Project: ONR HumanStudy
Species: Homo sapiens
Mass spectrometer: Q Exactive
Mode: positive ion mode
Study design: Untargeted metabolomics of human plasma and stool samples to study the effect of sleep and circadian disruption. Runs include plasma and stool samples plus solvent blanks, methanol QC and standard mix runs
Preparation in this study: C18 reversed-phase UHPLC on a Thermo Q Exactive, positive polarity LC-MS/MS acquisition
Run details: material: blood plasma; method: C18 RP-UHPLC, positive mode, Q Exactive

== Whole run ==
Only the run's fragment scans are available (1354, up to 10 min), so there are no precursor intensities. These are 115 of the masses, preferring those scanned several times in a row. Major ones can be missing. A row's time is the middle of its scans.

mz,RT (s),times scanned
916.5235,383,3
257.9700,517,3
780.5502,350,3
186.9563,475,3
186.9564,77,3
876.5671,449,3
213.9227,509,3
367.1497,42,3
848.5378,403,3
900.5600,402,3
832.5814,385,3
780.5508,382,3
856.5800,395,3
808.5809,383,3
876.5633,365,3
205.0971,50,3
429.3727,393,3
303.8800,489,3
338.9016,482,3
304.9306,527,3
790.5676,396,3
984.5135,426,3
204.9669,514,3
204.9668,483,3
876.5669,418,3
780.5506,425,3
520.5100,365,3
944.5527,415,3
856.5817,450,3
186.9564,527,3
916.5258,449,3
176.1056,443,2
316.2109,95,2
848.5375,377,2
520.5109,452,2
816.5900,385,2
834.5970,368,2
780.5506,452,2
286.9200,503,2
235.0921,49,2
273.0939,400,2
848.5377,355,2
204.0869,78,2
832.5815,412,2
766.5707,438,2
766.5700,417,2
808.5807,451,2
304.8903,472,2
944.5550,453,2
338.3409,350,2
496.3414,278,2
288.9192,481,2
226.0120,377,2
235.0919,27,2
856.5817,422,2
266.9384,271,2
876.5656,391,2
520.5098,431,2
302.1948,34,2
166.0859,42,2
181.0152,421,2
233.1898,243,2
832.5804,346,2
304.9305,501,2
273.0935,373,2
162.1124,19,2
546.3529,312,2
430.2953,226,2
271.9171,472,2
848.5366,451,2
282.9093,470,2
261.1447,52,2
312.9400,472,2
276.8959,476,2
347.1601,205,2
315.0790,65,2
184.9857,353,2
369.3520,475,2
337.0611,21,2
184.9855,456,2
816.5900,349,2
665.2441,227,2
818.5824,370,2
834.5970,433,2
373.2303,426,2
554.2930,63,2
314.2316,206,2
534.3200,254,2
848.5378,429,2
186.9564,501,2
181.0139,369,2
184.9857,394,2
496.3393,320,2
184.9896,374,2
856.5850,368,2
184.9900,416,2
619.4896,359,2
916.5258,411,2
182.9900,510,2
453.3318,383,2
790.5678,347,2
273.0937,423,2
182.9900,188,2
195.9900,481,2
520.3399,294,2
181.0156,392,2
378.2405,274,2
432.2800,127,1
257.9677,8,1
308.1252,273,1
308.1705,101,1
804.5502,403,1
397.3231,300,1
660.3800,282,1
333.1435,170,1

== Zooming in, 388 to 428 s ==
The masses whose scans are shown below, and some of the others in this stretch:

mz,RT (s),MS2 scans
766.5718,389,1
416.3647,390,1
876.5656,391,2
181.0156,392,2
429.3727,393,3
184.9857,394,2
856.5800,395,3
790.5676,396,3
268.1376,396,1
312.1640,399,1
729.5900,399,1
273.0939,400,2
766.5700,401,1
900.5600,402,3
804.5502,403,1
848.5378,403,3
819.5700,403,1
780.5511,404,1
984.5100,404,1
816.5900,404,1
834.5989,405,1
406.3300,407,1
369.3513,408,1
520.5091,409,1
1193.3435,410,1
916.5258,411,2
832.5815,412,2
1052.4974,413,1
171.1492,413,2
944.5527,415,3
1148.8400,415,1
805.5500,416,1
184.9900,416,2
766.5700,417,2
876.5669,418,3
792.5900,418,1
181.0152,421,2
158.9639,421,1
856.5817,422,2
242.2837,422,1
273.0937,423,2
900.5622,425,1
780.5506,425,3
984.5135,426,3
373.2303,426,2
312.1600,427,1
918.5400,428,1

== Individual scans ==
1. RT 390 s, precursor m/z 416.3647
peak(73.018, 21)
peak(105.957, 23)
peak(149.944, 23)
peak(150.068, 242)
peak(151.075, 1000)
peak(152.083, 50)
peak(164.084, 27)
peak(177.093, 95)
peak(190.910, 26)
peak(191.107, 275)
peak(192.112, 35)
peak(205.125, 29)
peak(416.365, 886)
Candidate ion formulas, none certain: C24H51NO2P+ 0.09.

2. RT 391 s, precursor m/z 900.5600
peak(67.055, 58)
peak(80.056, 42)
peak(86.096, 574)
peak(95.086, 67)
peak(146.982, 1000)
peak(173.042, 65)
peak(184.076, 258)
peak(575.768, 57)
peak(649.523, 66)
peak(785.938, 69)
Low-mass fragments fit 95.086 C7H11+, 86.096 C5H12N+, 67.055 C5H7+.

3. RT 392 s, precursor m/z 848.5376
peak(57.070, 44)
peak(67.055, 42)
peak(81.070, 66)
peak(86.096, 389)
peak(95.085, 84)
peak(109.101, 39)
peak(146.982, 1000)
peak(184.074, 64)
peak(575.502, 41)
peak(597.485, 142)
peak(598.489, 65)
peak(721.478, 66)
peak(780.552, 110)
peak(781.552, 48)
Ion formula probably C45H80NNaO10P+. This ion alone may not settle the call.
Annotated peaks:
  57.070 = C4H9+
  67.055 = C5H7+
  81.070 = C6H9+
  86.096 = C5H12N+
  95.085 = C7H11+
  146.982 = C2H5NaO4P+

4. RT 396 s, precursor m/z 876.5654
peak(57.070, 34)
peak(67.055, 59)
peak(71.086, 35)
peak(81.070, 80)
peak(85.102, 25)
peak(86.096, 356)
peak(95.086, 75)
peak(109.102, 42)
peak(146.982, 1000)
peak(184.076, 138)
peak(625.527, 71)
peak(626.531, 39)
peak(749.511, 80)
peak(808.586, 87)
Low-mass fragments fit 95.086 C7H11+, 86.096 C5H12N+, 81.070 C6H9+, 67.055 C5H7+.

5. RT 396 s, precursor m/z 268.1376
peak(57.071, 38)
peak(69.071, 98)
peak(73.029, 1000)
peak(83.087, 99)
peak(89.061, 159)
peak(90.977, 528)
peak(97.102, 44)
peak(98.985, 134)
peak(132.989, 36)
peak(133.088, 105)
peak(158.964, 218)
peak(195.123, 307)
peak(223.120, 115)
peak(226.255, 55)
Low-mass fragments fit 89.061 C4H9O2+, 83.087 C6H11+, 73.029 C3H5O2+, 69.071 C5H9+. Commonly read as 89.061 (polyethylene glycol unit), though other structures fit.

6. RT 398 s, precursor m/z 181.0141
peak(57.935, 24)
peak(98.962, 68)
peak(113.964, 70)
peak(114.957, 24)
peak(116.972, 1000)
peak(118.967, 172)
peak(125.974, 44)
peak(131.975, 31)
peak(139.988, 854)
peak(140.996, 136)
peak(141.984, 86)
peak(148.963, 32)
Likely inorganic or metal-containing ion.

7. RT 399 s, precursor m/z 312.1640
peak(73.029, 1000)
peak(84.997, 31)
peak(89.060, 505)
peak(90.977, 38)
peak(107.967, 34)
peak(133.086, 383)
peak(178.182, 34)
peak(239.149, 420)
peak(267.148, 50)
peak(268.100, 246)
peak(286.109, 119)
Ion C12H26NO8+, likely [M+NH4]+ of C12H22O8; structure open.
Chance of each structure for C12H22O8 [M+NH4]+:
  O=COCCOCCOCCOCCOCCOC=O (in silico), p=0.16
  O=C(O)CCOCCOCCOCCOCCC(=O)O, p=0.05
  none of these, p=0.79
Annotated peaks:
  73.029 = C3H5O2+
  89.060 = C4H9O2+
  133.086 = C6H13O3+
  239.149 = C10H23O6+ loss of C2H3NO2

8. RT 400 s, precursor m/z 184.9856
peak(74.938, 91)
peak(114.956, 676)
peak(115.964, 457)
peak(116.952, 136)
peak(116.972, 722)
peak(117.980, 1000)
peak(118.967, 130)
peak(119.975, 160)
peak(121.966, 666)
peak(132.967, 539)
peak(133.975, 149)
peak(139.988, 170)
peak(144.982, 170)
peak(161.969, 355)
Likely inorganic or metal-containing ion.

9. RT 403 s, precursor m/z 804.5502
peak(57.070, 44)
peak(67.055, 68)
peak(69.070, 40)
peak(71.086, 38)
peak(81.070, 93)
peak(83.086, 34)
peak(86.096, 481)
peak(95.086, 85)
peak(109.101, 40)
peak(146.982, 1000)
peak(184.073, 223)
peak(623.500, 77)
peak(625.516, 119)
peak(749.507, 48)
Ion C44H80NNaO8P+, likely [M+Na]+ of C44H80NO8P; structure open. Likely class: Glycerophospholipids.
Annotated peaks:
  57.070 = C4H9+
  67.055 = C5H7+
  81.070 = C6H9+
  86.096 = C5H12N+
  95.086 = C7H11+
  109.101 = C8H13+
  146.982 = C2H5NaO4P+

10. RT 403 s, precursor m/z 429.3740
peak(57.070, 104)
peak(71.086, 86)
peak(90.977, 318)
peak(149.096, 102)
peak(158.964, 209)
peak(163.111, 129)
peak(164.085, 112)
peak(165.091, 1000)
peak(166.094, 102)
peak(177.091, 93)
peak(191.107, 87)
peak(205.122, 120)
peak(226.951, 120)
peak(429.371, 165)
Ion C29H49O2+, likely [M+H]+ of C29H48O2; structure open. Likely class: Prenol lipids.
Chance of each structure:
  Cc1c(C)c2c(c(C)c1O)CCC(C)(C=CCC(C)CCCC(C)CCCC(C)C)O2 as [M+H]+, p=0.13
  Cc1c(C)c2c(c(C)c1O)CCC(C)(CCCC(C)CCCC(C)CCCC(C)(C)O)O2 as [M+H-H2O]+, p=0.07
  13-hydroxy-alpha-tocopherol, Cc1c(C)c2c(c(C)c1O)CCC(C)(CCCC(C)CCCC(C)CCCC(C)CO)O2 as [M+H-H2O]+, p=0.04
  none of these, p=0.76
Annotated peaks:
  57.070 = C4H9+
  71.086 = C5H11+
  149.096 = C10H13O+
  163.111 = C11H15O+
  165.091 = C10H13O2+
  177.091 = C11H13O2+
  191.107 = C12H15O2+
  205.122 = C13H17O2+
  429.371 = precursor

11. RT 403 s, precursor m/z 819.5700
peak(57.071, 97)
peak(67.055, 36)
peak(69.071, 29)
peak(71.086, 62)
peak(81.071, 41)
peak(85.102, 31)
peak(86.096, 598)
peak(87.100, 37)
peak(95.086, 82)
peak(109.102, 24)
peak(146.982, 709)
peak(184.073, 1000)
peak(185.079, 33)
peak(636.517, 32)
Low-mass fragments fit 95.086 C7H11+, 86.096 C5H12N+, 71.086 C5H11+, 57.071 C4H9+.

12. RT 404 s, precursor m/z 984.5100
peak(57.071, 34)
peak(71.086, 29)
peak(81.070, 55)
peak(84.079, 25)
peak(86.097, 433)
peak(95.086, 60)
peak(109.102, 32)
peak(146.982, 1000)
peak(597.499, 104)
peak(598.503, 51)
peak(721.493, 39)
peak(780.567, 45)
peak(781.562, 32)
Low-mass fragments fit 95.086 C7H11+, 86.097 C5H12N+, 81.070 C6H9+. Commonly read as 86.097 (leucine or isoleucine immonium), though other structures fit.

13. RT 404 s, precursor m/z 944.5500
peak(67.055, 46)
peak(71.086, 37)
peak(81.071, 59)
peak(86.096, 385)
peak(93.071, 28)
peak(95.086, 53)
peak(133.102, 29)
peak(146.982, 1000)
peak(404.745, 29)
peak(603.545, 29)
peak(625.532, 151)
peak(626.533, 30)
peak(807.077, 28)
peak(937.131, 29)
Low-mass fragments fit 95.086 C7H11+, 86.096 C5H12N+, 81.071 C6H9+. Commonly read as 86.096 (leucine or isoleucine immonium), though other structures fit.

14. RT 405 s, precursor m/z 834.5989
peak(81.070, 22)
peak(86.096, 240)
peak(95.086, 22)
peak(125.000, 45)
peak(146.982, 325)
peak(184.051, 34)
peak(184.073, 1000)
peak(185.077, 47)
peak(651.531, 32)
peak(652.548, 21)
Ion formula probably C46H86NNaO8P+.
Annotated peaks:
  86.096 = C5H12N+
  146.982 = C2H5NaO4P+

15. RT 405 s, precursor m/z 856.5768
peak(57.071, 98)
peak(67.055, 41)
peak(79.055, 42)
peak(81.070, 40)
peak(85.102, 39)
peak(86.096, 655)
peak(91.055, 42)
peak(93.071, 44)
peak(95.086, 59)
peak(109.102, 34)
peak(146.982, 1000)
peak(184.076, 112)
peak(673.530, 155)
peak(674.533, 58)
Ion formula probably C48H84NNaO8P+. Likely class: Glycerophospholipids.
Annotated peaks:
  57.071 = C4H9+
  67.055 = C5H7+
  79.055 = C6H7+
  81.070 = C6H9+
  86.096 = C5H12N+
  91.055 = C7H7+
  93.071 = C7H9+
  95.086 = C7H11+
  146.982 = C2H5NaO4P+
  184.076 = C12H10NO+

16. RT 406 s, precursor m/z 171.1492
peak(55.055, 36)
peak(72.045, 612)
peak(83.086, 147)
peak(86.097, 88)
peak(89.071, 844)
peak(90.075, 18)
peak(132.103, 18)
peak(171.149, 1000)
Ion C9H19N2O+, likely [M+H]+ of C9H18N2O; structure open.
Chance of each structure for C9H18N2O [M+H]+:
  3-Cyclohexyl-1,1-dimethylurea, CN(C)C(=O)NC1CCCCC1, p=0.28
  none of these, p=0.72
Annotated peaks:
  55.055 = C4H7+
  72.045 = C3H6NO+ loss of C6H13N
  83.086 = C6H11+ loss of C3H8N2O
  86.097 = C5H12N+ loss of C4H7NO
  89.071 = C3H9N2O+ loss of C6H10
  171.149 = precursor

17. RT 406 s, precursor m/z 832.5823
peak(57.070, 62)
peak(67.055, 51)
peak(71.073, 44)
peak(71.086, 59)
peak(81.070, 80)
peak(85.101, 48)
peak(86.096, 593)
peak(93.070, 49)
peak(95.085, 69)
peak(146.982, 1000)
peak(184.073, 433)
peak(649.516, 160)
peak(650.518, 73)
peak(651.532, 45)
Ion C46H84NNaO8P+, likely [M+Na]+ of C46H84NO8P; structure open.
Annotated peaks:
  57.070 = C4H9+
  67.055 = C5H7+
  71.086 = C5H11+
  81.070 = C6H9+
  85.101 = C6H13+
  86.096 = C5H12N+
  93.070 = C7H9+
  95.085 = C7H11+
  146.982 = C2H5NaO4P+

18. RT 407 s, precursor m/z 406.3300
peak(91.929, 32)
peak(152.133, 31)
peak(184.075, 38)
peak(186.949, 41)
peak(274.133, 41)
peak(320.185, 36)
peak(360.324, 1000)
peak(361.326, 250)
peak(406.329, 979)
Ion formula probably C25H44NO3+.
Chance of each structure for C25H43NO3 [M+H]+:
  2-amino-3-(4-hexadecoxyphenyl)propanoic acid, CCCCCCCCCCCCCCCCOc1ccc(CC(N)C(=O)O)cc1, p=0.27
  2-(hexadecylamino)-3-(4-hydroxyphenyl)propanoic acid, CCCCCCCCCCCCCCCCNC(Cc1ccc(O)cc1)C(=O)O, p=0.11
  none of these, p=0.62
Annotated peaks:
  360.324 = C24H42NO+ loss of CH2O2
  406.329 = precursor

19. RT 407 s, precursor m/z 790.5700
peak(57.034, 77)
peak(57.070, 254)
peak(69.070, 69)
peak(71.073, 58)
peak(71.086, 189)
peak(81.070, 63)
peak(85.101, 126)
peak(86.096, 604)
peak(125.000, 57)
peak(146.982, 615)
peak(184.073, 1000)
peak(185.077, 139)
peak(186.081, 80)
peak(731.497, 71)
Ion formula probably C44H82NNaO7P+.
Annotated peaks:
  57.034 = C3H5O+
  57.070 = C4H9+
  69.070 = C5H9+
  71.086 = C5H11+
  81.070 = C6H9+
  85.101 = C6H13+
  86.096 = C5H12N+
  146.982 = C2H5NaO4P+
  731.497 = C41H73NaO7P+ loss of C3H9N

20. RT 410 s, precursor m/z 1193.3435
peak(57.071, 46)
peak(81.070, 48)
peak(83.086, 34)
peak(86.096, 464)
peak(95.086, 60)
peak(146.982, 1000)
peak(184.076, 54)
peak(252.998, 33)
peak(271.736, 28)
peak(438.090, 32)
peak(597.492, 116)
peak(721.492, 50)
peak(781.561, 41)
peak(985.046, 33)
Low-mass fragments fit 95.086 C7H11+, 86.096 C5H12N+.

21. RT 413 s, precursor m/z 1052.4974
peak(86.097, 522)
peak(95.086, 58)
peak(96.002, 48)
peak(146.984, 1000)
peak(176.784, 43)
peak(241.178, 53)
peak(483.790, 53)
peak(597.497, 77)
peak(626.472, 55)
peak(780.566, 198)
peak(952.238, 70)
Low-mass fragments fit 95.086 C7H11+, 86.097 C5H12N+. Commonly read as 86.097 (leucine or isoleucine immonium), though other structures fit.

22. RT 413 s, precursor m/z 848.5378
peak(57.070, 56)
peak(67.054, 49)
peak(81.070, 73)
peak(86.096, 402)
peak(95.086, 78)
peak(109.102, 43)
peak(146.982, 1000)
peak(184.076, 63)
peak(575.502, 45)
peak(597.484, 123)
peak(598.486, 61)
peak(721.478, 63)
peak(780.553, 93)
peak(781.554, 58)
Ion formula probably C45H80NNaO10P+. This ion alone may not settle the call.
Annotated peaks:
  57.070 = C4H9+
  67.054 = C5H7+
  81.070 = C6H9+
  86.096 = C5H12N+
  95.086 = C7H11+
  109.102 = C8H13+
  146.982 = C2H5NaO4P+
  184.076 = C12H10NO+

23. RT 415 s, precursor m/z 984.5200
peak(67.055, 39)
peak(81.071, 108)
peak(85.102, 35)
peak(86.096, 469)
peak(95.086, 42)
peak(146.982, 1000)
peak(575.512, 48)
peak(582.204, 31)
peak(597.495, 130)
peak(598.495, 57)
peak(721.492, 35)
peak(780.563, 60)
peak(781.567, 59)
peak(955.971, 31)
Low-mass fragments fit 86.096 C5H12N+, 81.071 C6H9+. Commonly read as 86.096 (leucine or isoleucine immonium), though other structures fit.

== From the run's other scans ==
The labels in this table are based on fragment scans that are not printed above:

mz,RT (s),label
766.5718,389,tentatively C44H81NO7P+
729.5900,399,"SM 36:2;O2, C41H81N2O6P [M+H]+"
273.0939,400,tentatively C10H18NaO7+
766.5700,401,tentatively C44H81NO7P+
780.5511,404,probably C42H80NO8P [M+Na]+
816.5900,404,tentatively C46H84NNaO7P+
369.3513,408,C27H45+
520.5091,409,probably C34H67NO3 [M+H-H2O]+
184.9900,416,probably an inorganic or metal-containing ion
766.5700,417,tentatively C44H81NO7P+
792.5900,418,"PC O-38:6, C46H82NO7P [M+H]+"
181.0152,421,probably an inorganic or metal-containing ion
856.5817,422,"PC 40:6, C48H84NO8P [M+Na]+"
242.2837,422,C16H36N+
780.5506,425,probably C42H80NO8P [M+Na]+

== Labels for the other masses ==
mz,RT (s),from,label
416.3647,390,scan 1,not assigned
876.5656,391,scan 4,not assigned
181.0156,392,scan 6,probably an inorganic or metal-containing ion
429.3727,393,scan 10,probably C29H48O2 [M+H]+
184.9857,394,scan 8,probably an inorganic or metal-containing ion
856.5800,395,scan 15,tentatively C48H84NNaO8P+
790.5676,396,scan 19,tentatively C44H82NNaO7P+
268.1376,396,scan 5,not assigned
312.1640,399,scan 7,probably C12H22O8 [M+NH4]+
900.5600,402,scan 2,not assigned
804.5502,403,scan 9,probably C44H80NO8P [M+Na]+
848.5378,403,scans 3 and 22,tentatively C45H80NNaO10P+
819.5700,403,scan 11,not assigned
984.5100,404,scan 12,not assigned
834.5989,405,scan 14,tentatively C46H86NNaO8P+
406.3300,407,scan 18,tentatively C25H44NO3+
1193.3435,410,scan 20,not assigned
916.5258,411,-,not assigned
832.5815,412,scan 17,probably C46H84NO8P [M+Na]+
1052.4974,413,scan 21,not assigned
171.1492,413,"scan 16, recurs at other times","probably C9H18N2O [M+H]+ (perhaps background, or a peak's tail)"
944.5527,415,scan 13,not assigned
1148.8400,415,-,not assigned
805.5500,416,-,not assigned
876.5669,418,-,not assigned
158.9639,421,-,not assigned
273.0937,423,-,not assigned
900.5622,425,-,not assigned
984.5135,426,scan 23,not assigned
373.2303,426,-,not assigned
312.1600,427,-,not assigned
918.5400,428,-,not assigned